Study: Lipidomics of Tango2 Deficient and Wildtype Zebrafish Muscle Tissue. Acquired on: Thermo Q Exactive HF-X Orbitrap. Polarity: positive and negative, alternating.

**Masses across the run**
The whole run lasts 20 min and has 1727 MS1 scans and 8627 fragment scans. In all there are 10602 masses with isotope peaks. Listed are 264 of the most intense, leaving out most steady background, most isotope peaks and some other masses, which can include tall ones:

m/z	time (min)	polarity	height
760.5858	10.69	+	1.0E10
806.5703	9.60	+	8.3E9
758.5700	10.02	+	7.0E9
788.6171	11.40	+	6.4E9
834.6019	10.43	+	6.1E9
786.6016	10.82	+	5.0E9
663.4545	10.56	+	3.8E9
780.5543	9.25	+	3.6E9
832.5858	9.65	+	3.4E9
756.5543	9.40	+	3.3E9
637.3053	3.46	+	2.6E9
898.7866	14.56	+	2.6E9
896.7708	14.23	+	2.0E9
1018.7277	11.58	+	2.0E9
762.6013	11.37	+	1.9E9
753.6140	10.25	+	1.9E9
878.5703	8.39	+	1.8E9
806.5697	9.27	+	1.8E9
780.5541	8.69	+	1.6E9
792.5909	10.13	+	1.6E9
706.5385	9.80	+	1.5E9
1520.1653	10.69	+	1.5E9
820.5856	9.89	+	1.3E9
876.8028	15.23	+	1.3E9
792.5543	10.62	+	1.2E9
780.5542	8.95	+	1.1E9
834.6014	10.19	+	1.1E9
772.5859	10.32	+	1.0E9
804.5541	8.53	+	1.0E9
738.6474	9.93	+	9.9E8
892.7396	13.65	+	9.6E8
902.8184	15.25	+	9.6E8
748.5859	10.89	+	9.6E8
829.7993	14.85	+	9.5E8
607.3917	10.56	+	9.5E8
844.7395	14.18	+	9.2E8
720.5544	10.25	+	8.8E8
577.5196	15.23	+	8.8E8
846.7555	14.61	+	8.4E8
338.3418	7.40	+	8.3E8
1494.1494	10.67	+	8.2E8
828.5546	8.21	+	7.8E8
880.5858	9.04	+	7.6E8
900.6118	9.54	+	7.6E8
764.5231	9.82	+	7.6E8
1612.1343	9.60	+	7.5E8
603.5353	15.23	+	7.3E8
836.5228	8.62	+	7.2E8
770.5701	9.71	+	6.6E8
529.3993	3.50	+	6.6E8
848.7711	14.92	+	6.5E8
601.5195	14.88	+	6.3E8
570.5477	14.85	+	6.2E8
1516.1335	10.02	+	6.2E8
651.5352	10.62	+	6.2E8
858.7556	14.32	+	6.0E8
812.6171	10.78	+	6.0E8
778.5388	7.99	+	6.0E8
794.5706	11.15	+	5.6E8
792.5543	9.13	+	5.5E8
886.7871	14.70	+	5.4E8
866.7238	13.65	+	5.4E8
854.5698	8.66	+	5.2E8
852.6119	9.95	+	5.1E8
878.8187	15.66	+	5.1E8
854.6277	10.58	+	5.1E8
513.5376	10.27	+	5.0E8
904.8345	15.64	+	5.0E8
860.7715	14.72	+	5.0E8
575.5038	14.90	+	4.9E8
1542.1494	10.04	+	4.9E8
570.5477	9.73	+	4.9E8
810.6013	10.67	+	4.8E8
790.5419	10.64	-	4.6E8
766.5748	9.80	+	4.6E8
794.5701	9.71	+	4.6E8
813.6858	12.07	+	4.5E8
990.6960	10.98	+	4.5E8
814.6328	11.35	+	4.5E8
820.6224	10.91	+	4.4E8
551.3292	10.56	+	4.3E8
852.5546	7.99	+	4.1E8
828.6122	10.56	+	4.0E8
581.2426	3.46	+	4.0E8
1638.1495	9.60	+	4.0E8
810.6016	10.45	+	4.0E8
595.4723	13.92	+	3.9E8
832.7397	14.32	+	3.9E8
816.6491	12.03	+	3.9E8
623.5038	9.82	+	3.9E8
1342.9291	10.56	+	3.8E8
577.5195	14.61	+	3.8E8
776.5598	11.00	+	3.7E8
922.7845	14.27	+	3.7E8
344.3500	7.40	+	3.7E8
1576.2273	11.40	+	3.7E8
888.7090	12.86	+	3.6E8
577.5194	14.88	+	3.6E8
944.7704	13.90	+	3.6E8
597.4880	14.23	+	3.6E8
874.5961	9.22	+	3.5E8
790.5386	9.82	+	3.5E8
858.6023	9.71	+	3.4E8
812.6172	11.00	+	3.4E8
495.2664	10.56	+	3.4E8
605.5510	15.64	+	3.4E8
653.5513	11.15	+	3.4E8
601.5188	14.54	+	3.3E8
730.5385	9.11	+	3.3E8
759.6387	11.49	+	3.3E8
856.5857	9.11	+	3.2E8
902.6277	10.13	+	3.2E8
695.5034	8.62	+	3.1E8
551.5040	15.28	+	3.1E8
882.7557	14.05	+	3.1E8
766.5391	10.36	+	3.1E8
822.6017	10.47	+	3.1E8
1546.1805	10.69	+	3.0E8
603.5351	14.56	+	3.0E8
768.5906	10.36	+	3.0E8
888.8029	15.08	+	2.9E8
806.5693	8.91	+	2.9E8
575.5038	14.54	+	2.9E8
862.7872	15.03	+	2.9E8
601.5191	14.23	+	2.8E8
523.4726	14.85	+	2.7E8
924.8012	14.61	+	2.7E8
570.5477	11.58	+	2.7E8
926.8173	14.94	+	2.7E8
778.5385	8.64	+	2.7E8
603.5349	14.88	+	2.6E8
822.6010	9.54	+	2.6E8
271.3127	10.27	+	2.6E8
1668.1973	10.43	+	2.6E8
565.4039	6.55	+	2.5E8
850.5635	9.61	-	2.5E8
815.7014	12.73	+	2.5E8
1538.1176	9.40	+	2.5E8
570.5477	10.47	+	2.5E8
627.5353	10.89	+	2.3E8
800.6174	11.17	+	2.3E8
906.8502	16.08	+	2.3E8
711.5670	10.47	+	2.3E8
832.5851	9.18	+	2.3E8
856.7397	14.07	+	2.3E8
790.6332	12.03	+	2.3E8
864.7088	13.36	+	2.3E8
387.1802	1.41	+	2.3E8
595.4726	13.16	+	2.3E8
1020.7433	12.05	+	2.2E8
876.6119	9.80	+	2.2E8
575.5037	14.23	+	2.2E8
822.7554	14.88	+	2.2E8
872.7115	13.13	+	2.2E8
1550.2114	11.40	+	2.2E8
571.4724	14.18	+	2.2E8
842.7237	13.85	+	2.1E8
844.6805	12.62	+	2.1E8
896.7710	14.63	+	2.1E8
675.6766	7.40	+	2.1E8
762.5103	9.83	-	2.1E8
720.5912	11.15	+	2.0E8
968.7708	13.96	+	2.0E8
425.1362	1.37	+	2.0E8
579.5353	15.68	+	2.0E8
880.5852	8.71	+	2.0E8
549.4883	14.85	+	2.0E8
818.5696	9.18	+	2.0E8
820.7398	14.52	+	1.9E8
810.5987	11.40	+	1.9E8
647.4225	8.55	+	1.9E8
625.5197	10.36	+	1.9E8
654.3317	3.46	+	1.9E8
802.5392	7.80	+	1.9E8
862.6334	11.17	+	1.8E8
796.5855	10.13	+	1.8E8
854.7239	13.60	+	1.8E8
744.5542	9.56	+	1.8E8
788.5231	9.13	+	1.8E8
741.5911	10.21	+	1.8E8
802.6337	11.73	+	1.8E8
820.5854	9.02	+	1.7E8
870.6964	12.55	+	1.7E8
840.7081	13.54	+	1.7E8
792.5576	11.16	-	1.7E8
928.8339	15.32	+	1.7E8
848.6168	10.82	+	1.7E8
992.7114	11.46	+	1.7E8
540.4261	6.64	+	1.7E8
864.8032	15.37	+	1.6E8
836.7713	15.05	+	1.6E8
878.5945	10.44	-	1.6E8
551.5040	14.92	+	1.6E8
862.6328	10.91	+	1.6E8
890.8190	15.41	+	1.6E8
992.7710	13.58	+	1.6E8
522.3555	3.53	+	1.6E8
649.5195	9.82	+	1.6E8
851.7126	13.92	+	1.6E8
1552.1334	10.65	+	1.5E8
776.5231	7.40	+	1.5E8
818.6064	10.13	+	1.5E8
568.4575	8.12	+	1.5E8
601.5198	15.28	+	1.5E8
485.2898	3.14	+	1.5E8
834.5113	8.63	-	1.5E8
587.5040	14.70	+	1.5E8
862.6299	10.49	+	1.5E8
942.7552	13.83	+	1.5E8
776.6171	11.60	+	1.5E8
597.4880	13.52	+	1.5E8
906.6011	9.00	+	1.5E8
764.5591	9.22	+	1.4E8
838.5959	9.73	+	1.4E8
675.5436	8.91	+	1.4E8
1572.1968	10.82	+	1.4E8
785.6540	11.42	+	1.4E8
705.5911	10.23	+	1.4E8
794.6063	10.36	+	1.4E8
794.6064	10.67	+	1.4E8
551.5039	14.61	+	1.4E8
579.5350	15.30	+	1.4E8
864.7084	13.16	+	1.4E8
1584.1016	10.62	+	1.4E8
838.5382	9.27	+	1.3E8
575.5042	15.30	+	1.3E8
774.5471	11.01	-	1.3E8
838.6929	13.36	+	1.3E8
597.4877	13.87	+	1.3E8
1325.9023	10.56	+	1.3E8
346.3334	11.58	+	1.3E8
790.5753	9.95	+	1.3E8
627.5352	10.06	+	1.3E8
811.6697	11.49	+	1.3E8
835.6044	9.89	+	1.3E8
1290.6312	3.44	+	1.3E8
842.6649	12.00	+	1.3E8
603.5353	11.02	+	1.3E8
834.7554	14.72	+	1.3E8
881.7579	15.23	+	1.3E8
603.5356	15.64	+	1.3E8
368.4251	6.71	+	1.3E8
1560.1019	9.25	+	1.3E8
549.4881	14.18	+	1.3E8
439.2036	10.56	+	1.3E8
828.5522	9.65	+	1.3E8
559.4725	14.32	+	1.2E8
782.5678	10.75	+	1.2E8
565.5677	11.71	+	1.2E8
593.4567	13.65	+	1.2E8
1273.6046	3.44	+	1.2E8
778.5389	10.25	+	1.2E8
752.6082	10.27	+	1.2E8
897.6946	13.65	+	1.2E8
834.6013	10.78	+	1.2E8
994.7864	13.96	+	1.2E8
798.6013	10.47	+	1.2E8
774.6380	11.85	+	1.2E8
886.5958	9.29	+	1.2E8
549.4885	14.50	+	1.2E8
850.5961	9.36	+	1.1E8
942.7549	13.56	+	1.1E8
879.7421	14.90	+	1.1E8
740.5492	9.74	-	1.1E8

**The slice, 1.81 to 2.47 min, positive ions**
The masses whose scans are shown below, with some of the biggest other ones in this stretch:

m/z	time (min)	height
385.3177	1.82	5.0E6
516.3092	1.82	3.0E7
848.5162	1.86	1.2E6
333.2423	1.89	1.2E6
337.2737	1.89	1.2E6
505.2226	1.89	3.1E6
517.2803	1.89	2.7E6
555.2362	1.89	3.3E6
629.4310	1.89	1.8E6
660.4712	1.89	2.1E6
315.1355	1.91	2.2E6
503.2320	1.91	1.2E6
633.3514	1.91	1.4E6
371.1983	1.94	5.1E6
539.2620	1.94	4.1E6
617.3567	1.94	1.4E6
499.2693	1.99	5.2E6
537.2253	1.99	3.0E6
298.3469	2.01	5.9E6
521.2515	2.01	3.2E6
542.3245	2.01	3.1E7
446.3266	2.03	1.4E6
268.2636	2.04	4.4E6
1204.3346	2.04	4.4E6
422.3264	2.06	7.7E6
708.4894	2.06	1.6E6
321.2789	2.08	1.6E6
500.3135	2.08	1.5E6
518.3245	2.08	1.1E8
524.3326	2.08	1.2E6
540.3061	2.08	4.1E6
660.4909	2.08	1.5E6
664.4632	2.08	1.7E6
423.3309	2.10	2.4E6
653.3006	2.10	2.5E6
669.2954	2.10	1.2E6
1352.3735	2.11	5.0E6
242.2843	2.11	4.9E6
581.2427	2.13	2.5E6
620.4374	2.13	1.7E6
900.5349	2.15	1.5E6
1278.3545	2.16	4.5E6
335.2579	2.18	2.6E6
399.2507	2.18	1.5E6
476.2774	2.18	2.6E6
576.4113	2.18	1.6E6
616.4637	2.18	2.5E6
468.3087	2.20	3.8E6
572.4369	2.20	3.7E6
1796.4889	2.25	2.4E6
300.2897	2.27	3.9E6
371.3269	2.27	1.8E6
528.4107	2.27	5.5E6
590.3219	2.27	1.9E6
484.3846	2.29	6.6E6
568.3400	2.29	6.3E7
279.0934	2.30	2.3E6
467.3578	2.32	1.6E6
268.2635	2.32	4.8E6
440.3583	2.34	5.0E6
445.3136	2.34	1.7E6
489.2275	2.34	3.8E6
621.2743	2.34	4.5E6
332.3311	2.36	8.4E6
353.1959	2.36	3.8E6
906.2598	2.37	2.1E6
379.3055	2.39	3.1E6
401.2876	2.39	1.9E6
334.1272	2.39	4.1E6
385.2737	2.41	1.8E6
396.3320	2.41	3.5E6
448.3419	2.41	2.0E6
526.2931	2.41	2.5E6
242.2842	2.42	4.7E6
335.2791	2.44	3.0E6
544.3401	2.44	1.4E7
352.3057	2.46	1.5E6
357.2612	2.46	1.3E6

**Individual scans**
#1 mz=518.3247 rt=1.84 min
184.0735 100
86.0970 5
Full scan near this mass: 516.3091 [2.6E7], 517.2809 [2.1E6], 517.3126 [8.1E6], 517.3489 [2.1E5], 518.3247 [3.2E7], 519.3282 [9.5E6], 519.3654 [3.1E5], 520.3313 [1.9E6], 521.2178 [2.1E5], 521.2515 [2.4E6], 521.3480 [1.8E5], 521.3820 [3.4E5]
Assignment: Peaks explained: 184.0735 C5H15NO4P+, 86.0970 C5H12N+. Likely the lipid LPC 18:3 (C26H48NO7P, [M+H]+).

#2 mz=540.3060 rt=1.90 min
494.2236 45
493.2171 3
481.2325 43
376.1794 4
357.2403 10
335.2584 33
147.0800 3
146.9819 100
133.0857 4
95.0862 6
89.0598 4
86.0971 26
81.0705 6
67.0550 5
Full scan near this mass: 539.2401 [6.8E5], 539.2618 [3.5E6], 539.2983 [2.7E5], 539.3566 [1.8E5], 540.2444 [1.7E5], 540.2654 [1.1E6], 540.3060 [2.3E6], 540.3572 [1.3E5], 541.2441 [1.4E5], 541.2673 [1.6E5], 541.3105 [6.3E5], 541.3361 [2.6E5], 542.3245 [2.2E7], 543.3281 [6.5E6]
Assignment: Comes out with scan 1, and together they fit one molecule, C26H48NO7P, as [M+H]+ there and [M+Na]+ here. Assigned product ions: 481.2325 C23H39NaO7P+, 146.9819 C2H5NaO4P+, 95.0862 C7H11+, 86.0971 C5H12N+, 81.0705 C6H9+, 67.0550 C5H7+. A weak lead: LPC 18:3, C26H48NO7P, [M+Na]+.

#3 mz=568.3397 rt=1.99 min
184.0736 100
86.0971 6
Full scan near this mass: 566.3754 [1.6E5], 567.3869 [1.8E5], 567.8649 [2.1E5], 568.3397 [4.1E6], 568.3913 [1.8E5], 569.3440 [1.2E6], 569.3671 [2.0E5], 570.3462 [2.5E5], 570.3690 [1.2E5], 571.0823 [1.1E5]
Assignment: Fragment formulas: 184.0736 C5H15NO4P+, 86.0971 C5H12N+. Likely the lipid LPC 22:6 (C30H50NO7P, [M+H]+).

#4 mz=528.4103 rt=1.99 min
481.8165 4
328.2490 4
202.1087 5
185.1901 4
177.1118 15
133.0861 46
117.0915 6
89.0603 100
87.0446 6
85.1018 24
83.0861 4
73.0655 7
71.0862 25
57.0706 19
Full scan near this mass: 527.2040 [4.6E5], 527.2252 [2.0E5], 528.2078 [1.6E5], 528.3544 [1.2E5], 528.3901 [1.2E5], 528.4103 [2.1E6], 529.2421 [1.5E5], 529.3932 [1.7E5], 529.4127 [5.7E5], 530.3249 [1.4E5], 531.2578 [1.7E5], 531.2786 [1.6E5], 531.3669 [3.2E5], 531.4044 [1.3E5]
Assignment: Fragments: 133.0861 C6H13O3+, 89.0603 C4H9O2+, 71.0862 C5H11+. [M+NH4]+ of C26H54O9; probably CCCCCCCCCCOCCOCCOCCOCCOCCOCCOCCOCCO or a near isomer. Likely class: Organooxygen compounds.

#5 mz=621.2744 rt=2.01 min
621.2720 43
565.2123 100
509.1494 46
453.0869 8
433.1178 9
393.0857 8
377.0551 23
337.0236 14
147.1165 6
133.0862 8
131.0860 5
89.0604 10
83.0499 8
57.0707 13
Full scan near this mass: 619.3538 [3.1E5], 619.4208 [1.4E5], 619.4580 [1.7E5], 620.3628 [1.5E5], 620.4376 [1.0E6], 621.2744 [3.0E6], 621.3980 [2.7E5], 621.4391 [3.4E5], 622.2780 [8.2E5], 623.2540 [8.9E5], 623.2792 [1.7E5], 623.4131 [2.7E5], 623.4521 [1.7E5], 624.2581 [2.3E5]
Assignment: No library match. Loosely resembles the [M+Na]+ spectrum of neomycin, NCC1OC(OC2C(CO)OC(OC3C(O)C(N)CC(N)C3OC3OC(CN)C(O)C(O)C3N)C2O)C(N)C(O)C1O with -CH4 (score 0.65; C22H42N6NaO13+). Formula: undetermined. Losses from the precursor: C4H8 to 565.2123. Small ions: 131.0860 C10H11+, 89.0604 C4H9O2+, 83.0499 C5H7O+, 57.0707 C4H9+.

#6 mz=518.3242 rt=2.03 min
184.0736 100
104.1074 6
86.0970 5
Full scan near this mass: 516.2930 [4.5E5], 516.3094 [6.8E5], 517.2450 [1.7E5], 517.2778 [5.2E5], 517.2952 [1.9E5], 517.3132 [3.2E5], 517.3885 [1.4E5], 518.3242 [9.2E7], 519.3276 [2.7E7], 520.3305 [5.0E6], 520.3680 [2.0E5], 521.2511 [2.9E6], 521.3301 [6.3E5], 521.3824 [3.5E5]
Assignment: Fragment formulas: 184.0736 C5H15NO4P+, 104.1074 C5H14NO+, 86.0970 C5H12N+. LPC 18:3, C26H48NO7P, [M+H]+; lysophosphatidylcholine by its class-specific fragments. The chain is known only by its carbons and double bonds.

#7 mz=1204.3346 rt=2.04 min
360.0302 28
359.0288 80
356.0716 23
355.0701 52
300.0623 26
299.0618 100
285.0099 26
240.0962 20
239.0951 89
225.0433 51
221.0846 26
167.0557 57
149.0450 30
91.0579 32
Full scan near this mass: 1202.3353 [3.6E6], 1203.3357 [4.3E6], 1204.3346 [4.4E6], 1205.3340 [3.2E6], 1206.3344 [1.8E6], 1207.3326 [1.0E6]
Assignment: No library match. Formula: undetermined.

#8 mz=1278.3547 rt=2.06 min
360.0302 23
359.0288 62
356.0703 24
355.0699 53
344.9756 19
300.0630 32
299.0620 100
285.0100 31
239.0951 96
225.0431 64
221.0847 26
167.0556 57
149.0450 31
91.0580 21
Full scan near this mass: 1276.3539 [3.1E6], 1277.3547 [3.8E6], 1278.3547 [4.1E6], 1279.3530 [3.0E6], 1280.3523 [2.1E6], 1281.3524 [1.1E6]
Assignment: Reads as siloxane background ion.

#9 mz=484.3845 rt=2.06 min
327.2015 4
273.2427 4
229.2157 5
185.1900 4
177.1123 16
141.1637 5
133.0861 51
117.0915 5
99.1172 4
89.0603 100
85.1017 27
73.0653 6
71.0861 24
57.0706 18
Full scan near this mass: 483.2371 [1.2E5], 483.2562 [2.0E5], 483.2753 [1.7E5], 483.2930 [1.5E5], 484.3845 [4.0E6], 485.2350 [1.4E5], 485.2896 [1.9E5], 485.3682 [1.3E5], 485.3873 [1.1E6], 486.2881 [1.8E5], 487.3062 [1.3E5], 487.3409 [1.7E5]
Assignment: Fragments: 177.1123 C8H17O4+, 133.0861 C6H13O3+, 89.0603 C4H9O2+, 85.1017 C6H13+, 71.0861 C5H11+, 57.0706 C4H9+. Tentatively CCCCCCCCCCOCCOCCOCCOCCOCCOCCOCCO or a related isomer (C24H50O8, [M+NH4]+). Likely class: Organooxygen compounds.

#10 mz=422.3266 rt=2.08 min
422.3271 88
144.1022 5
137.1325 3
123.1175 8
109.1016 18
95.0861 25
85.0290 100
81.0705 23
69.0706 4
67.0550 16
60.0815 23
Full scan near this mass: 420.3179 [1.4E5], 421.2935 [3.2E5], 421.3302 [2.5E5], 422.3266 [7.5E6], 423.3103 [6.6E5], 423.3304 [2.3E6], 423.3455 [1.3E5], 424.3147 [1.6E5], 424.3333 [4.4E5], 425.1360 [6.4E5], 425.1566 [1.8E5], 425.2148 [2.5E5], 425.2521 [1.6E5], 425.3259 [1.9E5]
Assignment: Peaks explained: 95.0861 C7H11+, 85.0290 C4H5O2+, 81.0705 C6H9+, 60.0815 C3H10N+. [M+H]+ of CAR 18:3, C25H43NO4 (rule-based lipid annotation).

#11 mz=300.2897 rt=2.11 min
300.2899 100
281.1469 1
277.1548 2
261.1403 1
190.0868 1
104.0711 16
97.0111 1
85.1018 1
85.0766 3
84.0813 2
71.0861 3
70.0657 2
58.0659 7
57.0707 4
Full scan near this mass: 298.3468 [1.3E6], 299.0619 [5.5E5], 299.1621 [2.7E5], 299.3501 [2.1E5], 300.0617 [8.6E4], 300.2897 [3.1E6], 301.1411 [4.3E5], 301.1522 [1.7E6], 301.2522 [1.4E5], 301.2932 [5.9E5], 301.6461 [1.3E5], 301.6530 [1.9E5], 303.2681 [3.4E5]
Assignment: Assigned ions: 104.0711 C4H10NO2+, 58.0659 C3H8N+. The ion is C18H38NO2+.
Possible structures (probability): laurcetium, CCCCCCCCCCCC[N+](C)(C)CC(=O)OCC as [M]+: 6%; carboxymethyl-dimethyl-tetradecylazanium, CCCCCCCCCCCCCC[N+](C)(C)CC(=O)O as [M+H]+: 4%; not listed: 90%

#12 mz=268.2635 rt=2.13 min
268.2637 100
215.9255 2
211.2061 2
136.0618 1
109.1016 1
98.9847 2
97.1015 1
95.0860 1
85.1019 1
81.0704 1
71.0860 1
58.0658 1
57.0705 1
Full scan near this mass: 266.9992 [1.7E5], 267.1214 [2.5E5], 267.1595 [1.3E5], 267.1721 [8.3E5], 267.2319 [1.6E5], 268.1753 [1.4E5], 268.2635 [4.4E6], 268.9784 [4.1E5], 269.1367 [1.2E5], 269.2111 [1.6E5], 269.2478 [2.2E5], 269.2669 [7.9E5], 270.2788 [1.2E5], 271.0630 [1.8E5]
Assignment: Assigned product ions: 211.2061 C14H27O+, 95.0860 C7H11+, 71.0860 C5H11+, 57.0705 C4H9+. The ion is C17H34NO+.

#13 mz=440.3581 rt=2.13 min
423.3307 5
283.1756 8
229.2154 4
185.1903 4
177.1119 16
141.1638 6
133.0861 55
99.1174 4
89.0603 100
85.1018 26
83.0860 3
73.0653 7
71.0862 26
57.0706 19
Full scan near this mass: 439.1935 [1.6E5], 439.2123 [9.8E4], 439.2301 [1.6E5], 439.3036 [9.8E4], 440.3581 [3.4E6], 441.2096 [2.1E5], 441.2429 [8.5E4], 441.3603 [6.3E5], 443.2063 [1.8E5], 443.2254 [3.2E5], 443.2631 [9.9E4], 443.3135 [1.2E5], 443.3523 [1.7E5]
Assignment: Fragments: 133.0861 C6H13O3+, 89.0603 C4H9O2+. Tentatively CCCCCCCCCCOCCOCCOCCOCCOCCOCCO or a related isomer (C22H46O7, [M+NH4]+). Likely class: Organooxygen compounds.

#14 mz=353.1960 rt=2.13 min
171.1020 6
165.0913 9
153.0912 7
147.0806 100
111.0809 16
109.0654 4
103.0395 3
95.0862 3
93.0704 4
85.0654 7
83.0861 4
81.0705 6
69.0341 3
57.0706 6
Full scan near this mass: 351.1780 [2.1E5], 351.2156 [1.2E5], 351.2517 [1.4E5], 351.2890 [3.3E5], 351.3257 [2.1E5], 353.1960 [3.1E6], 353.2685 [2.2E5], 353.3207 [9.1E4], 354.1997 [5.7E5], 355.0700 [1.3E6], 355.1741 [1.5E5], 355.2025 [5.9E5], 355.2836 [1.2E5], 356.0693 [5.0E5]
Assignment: Fragments: 165.0913 C10H13O2+, 147.0806 C10H11O+, 111.0809 C7H11O+. Likely formula C19H28O6 ([M+H]+, ion C19H29O6+).

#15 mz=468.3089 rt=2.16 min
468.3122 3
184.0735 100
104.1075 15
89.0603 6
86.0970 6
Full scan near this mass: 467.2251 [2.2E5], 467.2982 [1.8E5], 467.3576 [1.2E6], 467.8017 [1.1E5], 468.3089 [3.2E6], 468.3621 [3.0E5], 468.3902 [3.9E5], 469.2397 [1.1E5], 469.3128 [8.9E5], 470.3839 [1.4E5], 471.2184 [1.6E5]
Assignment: Assigned product ions: 184.0735 C5H15NO4P+, 104.1075 C5H14NO+, 89.0603 C4H9O2+, 86.0970 C5H12N+. [M+H]+ of LPC 14:0, C22H46NO7P (rule-based lipid annotation). The spectrum gives chain length, not branching or attachment site.

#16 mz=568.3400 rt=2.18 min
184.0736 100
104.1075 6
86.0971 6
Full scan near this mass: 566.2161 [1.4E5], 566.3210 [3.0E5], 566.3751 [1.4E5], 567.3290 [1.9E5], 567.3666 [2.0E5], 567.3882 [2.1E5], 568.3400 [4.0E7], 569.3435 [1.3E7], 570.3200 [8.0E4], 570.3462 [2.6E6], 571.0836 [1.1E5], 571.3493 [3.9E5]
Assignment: Assigned ions: 184.0736 C5H15NO4P+, 86.0971 C5H12N+. lysophosphatidylcholine; LPC 22:6; C30H50NO7P; [M+H]+. Double-bond position and branching are not determined.

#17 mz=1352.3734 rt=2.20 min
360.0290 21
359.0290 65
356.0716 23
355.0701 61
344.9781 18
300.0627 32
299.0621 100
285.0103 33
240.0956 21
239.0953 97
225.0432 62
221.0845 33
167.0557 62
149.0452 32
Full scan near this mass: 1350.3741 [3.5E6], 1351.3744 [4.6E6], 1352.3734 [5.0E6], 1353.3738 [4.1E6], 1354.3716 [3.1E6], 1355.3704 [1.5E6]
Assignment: Reads as siloxane background ion.

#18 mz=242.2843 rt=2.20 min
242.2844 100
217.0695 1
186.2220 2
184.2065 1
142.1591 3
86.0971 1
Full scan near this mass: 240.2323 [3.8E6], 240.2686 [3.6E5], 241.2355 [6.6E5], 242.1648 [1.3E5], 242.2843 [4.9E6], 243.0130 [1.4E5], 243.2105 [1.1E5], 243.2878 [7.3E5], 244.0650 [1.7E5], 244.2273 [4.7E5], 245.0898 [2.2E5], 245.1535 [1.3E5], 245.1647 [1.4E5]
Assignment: Fragment formulas: 186.2220 C12H28N+, 184.2065 C12H26N+, 142.1591 C9H20N+, 86.0971 C5H12N+. [M]+ of C16H36N; best candidate, uncertain: Tetrabutylammonium, CCCC[N+](CCCC)(CCCC)CCCC. Likely class: Organonitrogen compounds.
Possible structures for C16H36N [M]+ (probability): Tetrabutylammonium, CCCC[N+](CCCC)(CCCC)CCCC: 63%; not listed: 37%

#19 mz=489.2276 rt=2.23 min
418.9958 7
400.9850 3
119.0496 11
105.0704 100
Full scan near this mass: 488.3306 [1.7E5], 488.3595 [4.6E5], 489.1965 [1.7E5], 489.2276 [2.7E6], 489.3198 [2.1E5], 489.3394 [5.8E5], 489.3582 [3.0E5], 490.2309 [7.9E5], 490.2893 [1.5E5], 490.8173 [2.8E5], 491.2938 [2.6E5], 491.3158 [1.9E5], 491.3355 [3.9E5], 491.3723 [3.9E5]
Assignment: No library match. Formula candidates: C22H37N2O8S+ 0.10. Small ions: 105.0704 C8H9+.

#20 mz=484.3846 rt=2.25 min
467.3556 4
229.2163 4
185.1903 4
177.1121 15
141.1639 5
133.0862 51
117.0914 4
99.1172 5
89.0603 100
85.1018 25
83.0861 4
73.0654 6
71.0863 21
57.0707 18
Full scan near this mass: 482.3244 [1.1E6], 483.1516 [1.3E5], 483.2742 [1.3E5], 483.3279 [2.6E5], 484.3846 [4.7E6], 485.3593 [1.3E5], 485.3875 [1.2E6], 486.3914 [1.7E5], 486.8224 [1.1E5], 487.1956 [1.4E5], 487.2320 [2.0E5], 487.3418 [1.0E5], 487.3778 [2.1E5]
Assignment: Peaks explained: 177.1121 C8H17O4+, 133.0862 C6H13O3+, 89.0603 C4H9O2+, 85.1018 C6H13+, 71.0863 C5H11+, 57.0707 C4H9+. Tentatively CCCCCCCCCCOCCOCCOCCOCCOCCOCCOCCO or a related isomer (C24H50O8, [M+NH4]+). Likely class: Organooxygen compounds.

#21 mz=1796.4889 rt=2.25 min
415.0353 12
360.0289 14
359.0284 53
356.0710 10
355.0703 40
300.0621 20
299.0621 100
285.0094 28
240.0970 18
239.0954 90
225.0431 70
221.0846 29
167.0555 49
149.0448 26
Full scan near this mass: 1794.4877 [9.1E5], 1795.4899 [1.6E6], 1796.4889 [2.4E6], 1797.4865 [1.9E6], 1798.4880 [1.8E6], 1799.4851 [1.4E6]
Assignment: Reads as siloxane background ion.

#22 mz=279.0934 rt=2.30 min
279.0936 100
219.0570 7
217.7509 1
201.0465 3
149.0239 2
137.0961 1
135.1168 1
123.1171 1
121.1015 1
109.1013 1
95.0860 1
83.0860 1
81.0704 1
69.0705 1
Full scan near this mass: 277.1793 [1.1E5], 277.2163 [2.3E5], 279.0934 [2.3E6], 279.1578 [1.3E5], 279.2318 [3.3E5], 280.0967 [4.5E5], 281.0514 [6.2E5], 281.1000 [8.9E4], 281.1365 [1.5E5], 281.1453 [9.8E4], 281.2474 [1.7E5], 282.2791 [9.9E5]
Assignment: Tentative composition C18H16OP+.

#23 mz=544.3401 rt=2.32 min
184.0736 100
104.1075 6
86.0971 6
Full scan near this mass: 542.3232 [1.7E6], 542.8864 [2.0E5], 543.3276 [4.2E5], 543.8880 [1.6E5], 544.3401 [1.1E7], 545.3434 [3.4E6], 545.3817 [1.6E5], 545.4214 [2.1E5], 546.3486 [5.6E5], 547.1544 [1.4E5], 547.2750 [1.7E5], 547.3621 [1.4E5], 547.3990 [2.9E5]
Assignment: Peaks explained: 184.0736 C5H15NO4P+, 104.1075 C5H14NO+, 86.0971 C5H12N+. [M+H]+ of LPC 20:4, C28H50NO7P (rule-based lipid annotation).

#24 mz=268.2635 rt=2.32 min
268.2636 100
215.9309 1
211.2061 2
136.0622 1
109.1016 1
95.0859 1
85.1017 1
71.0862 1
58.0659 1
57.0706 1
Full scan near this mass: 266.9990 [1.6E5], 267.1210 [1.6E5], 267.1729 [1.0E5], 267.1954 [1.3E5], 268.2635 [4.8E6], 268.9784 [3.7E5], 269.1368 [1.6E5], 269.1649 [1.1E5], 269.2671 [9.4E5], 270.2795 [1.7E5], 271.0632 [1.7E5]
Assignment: Assigned ions: 211.2061 C14H27O+, 57.0706 C4H9+. The ion is C17H34NO+.

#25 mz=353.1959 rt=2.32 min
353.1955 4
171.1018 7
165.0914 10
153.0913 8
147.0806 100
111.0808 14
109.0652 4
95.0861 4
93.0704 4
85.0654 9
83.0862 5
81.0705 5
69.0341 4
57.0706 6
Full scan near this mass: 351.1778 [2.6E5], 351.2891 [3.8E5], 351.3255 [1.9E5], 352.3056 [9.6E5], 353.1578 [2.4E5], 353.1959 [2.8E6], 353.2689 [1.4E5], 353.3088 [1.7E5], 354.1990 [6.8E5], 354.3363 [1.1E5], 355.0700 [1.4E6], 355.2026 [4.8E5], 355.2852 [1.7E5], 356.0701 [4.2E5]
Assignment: Assigned ions: 171.1018 C9H15O3+, 165.0914 C10H13O2+, 153.0913 C9H13O2+, 147.0806 C10H11O+, 111.0808 C7H11O+, 85.0654 C5H9O+. Likely formula C19H28O6 ([M+H]+, ion C19H29O6+).

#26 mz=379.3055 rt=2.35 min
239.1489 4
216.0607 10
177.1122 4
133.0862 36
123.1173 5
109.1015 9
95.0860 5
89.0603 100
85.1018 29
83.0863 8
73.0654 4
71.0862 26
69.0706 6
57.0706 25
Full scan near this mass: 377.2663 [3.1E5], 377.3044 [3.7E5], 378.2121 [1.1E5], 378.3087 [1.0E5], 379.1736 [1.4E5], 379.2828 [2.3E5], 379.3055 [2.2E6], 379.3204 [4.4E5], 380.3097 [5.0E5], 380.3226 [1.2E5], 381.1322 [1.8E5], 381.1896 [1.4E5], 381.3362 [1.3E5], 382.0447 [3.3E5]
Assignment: Fragment formulas: 133.0862 C6H13O3+, 89.0603 C4H9O2+, 85.1018 C6H13+, 71.0862 C5H11+. Tentatively 2-[2-[2-[2-(2-decoxyethoxy)ethoxy]ethoxy]ethoxy]ethanol, CCCCCCCCCCOCCOCCOCCOCCOCCO or a related isomer (C20H42O6, [M+H]+). Likely class: Organooxygen compounds.

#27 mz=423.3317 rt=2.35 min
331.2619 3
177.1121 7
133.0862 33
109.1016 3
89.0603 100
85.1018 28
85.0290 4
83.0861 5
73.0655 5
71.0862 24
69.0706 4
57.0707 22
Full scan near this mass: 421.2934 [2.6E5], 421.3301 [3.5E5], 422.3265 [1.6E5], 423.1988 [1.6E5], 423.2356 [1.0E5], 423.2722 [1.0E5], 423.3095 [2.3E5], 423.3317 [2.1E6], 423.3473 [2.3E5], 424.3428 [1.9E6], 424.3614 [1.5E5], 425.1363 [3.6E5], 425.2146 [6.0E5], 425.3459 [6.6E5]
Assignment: Assigned product ions: 133.0862 C6H13O3+, 89.0603 C4H9O2+, 85.1018 C6H13+, 71.0862 C5H11+. Tentatively CCCCCCCCCCOCCOCCOCCOCCOCCOCCO or a related isomer (C22H46O7, [M+H]+). Likely class: Organooxygen compounds.

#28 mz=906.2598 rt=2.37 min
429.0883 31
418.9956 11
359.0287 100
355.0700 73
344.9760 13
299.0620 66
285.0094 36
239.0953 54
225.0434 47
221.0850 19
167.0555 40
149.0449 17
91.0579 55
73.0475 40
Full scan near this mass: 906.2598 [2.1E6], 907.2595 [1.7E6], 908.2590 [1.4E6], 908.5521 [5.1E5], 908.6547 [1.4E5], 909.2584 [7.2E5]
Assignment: Reads as siloxane background ion.

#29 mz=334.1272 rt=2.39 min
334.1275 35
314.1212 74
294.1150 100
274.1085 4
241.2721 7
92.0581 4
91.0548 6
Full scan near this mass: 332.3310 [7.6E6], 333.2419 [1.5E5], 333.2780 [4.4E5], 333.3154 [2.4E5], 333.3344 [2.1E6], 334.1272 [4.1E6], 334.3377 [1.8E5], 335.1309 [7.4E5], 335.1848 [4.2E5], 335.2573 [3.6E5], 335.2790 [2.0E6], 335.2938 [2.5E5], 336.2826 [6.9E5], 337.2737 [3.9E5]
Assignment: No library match. Formula: undetermined. Losses from the precursor: HF to 314.1212. Small ions: 91.0548 C7H7+.

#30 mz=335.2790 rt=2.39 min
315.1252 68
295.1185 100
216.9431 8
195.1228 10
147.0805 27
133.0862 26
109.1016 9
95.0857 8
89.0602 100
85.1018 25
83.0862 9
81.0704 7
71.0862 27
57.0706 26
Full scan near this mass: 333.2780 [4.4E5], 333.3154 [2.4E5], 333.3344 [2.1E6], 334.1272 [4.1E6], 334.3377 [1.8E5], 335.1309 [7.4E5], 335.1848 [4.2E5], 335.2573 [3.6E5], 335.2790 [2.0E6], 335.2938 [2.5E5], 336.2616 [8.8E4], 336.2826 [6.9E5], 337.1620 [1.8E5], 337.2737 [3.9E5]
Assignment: Assigned ions: 195.1228 C8H19O5+, 85.1018 C6H13+, 71.0862 C5H11+, 57.0706 C4H9+. Likely formula C18H38O5 ([M+H]+, ion C18H39O5+). Likely class: Organooxygen compounds.
Possible structures for C18H38O5 [M+H]+ (probability): 2-[2-[2-(2-decoxyethoxy)ethoxy]ethoxy]ethanol, CCCCCCCCCCOCCOCCOCCOCCO: 41%; not listed: 59%

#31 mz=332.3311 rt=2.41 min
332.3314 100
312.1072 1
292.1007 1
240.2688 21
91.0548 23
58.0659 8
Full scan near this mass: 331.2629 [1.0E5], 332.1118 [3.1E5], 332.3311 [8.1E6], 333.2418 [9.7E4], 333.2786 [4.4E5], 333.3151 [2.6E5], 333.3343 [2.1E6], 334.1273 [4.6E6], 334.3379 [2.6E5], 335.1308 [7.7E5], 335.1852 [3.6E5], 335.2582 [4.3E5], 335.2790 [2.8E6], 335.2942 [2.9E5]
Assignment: Fragment formulas: 240.2688 C16H34N+, 91.0548 C7H7+, 58.0659 C3H8N+. Benzyl-dimethyl-tetradecylammonium, CCCCCCCCCCCCCC[N+](C)(C)Cc1ccccc1 or a close isomer (C23H42N, [M]+). Likely class: Benzene and substituted derivatives.

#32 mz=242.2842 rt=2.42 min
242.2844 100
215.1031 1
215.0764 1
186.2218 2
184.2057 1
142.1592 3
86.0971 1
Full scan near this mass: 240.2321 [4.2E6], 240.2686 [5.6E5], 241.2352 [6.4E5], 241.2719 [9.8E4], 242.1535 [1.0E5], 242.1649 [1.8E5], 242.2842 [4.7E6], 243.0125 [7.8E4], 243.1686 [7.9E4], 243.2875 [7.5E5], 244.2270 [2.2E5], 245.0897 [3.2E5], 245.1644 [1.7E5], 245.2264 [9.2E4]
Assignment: Peaks explained: 186.2218 C12H28N+, 142.1592 C9H20N+, 86.0971 C5H12N+. [M]+ of C16H36N, probably Tetrabutylammonium, CCCC[N+](CCCC)(CCCC)CCCC. Likely class: Organonitrogen compounds.
Possible structures for C16H36N [M]+ (probability): Tetrabutylammonium, CCCC[N+](CCCC)(CCCC)CCCC: 74%; not listed: 26%

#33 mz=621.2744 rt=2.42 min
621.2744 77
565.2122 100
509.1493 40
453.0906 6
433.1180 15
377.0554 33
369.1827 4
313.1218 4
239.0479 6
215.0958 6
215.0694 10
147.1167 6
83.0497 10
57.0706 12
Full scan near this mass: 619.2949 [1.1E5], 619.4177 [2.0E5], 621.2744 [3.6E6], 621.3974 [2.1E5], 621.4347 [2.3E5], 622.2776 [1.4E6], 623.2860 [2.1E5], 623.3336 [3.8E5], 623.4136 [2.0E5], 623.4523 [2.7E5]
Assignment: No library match. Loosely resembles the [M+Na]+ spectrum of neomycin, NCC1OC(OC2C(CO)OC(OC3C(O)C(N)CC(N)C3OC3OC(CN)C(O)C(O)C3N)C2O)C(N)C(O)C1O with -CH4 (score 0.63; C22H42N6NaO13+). Formula candidates: C32H47O8P2+ 0.21. Losses from the precursor: C4H8 to 565.2122. Small ions: 147.1167 C11H15+, 83.0497 C5H7O+, 57.0706 C4H9+.

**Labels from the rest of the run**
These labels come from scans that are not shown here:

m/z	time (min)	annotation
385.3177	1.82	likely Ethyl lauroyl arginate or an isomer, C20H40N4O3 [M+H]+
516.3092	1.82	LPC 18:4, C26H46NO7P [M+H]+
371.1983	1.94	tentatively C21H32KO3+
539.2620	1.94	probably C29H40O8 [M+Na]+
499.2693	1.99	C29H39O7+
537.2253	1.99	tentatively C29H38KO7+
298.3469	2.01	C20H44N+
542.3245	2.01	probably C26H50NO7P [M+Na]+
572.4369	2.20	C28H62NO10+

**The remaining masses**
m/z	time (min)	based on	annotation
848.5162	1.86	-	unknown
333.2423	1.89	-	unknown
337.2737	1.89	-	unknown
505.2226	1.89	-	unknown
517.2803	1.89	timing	probably [M+H]+ of the molecule that gives 539.2620 (C29H40O8)
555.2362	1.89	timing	probably [M+K]+ of the molecule that gives 539.2620 (C29H40O8)
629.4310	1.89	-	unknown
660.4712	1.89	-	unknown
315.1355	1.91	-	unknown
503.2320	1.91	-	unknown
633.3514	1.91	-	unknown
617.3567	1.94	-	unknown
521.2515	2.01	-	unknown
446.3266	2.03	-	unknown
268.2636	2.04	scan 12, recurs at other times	C17H34NO+ (perhaps background, or a peak's tail)
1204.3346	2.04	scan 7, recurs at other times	unknown (perhaps background, or a peak's tail)
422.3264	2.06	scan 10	CAR 18:3, C25H43NO4 [M+H]+
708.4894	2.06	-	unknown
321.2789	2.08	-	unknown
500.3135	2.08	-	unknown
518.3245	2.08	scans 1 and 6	likely LPC 18:3, C26H48NO7P [M+H]+
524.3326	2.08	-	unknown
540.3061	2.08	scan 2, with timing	probably [M+Na]+ of the molecule that gives 518.3245 (likely LPC 18:3)
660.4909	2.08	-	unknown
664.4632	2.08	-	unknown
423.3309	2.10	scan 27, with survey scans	probably an isotope peak of 422.3264, and not the ion that its scan alone suggests
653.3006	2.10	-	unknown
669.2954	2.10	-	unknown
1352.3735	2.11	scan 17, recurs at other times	probably a siloxane background ion (perhaps background, or a peak's tail)
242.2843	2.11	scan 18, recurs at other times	tentatively Tetrabutylammonium, C16H36N [M]+, usually a lab contaminant (perhaps background, or a peak's tail)
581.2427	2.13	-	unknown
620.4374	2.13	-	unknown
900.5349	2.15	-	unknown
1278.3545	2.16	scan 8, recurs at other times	probably a siloxane background ion (perhaps background, or a peak's tail)
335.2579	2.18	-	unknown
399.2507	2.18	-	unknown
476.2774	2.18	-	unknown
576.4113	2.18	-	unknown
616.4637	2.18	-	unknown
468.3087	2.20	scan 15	LPC 14:0, C22H46NO7P [M+H]+
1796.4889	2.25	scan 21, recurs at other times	probably a siloxane background ion (perhaps background, or a peak's tail)
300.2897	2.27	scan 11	C18H38NO2+
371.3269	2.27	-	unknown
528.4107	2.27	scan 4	likely CCCCCCCCCCOCCOCCOCCOCCOCCOCCOCCOCCO or an isomer, C26H54O9 [M+NH4]+, usually a lab contaminant
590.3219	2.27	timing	probably [M+Na]+ of the molecule that gives 568.3400 (likely LPC 22:6)
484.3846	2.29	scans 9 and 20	tentatively CCCCCCCCCCOCCOCCOCCOCCOCCOCCOCCO or an isomer, C24H50O8 [M+NH4]+, usually a lab contaminant
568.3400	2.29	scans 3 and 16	likely LPC 22:6, C30H50NO7P [M+H]+
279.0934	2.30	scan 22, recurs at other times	tentatively C18H16OP+ (perhaps background, or a peak's tail)
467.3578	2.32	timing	probably [M+H]+ of the molecule that gives 484.3846 (tentatively CCCCCCCCCCOCCOCCOCCOCCOCCOCCOCCO or an isomer), usually a lab contaminant
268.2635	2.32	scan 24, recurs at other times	C17H34NO+ (perhaps background, or a peak's tail)
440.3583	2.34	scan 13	tentatively CCCCCCCCCCOCCOCCOCCOCCOCCOCCO or an isomer, C22H46O7 [M+NH4]+, usually a lab contaminant
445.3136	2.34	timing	probably [M+Na]+ of the molecule that gives 440.3583 (tentatively CCCCCCCCCCOCCOCCOCCOCCOCCOCCO or an isomer), usually a lab contaminant
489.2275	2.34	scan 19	unknown
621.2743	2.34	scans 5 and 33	unknown
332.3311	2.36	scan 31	Benzyl-dimethyl-tetradecylammonium or an isomer, C23H42N [M]+, usually a lab contaminant
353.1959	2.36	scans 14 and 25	probably C19H28O6 [M+H]+
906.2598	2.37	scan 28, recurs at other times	probably a siloxane background ion (perhaps background, or a peak's tail)
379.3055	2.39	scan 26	tentatively 2-[2-[2-[2-(2-decoxyethoxy)ethoxy]ethoxy]ethoxy]ethanol or an isomer, C20H42O6 [M+H]+, usually a lab contaminant
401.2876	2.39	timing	probably [M+Na]+ of the molecule that gives 379.3055 (C20H42O6), usually a lab contaminant
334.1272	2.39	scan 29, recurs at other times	unknown (perhaps background, or a peak's tail)
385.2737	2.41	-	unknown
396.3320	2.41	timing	probably [M+NH4]+ of the molecule that gives 379.3055 (C20H42O6), usually a lab contaminant
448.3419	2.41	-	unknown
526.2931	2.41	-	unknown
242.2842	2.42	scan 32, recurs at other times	likely Tetrabutylammonium, C16H36N [M]+, usually a lab contaminant (perhaps background, or a peak's tail)
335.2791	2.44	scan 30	probably C18H38O5 [M+H]+
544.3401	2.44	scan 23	LPC 20:4, C28H50NO7P [M+H]+
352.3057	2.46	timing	probably [M+NH4]+ of the molecule that gives 335.2791 (C18H38O5)
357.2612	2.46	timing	probably [M+Na]+ of the molecule that gives 335.2791 (C18H38O5)

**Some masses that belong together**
- At 1.94 min, 3 masses probably come from one molecule, C29H40O8: 539.2620 [M+Na]+, 517.2803 [M+H]+ and 555.2362 [M+K]+.
- At 2.08 min, 2 masses probably come from one molecule, likely LPC 18:3 (C26H48NO7P): 518.3245 [M+H]+ and 540.3061 [M+Na]+.
- At 2.29 min, 2 masses probably come from one molecule, likely LPC 22:6 (C30H50NO7P): 568.3400 [M+H]+ and 590.3219 [M+Na]+.
- At 2.29 min, 2 masses probably come from one molecule, tentatively CCCCCCCCCCOCCOCCOCCOCCOCCOCCOCCO or an isomer (C24H50O8), usually a lab contaminant: 484.3846 [M+NH4]+ and 467.3578 [M+H]+.
- At 2.34 min, 2 masses probably come from one molecule, tentatively CCCCCCCCCCOCCOCCOCCOCCOCCOCCO or an isomer (C22H46O7), usually a lab contaminant: 440.3583 [M+NH4]+ and 445.3136 [M+Na]+.
- At 2.39 min, 3 masses probably come from one molecule, tentatively 2-[2-[2-[2-(2-decoxyethoxy)ethoxy]ethoxy]ethoxy]ethanol or an isomer (C20H42O6), usually a lab contaminant: 379.3055 [M+H]+, 401.2876 [M+Na]+ and 396.3320 [M+NH4]+.
- At 2.44 min, 3 masses probably come from one molecule, C18H38O5: 335.2791 [M+H]+, 357.2612 [M+Na]+ and 352.3057 [M+NH4]+.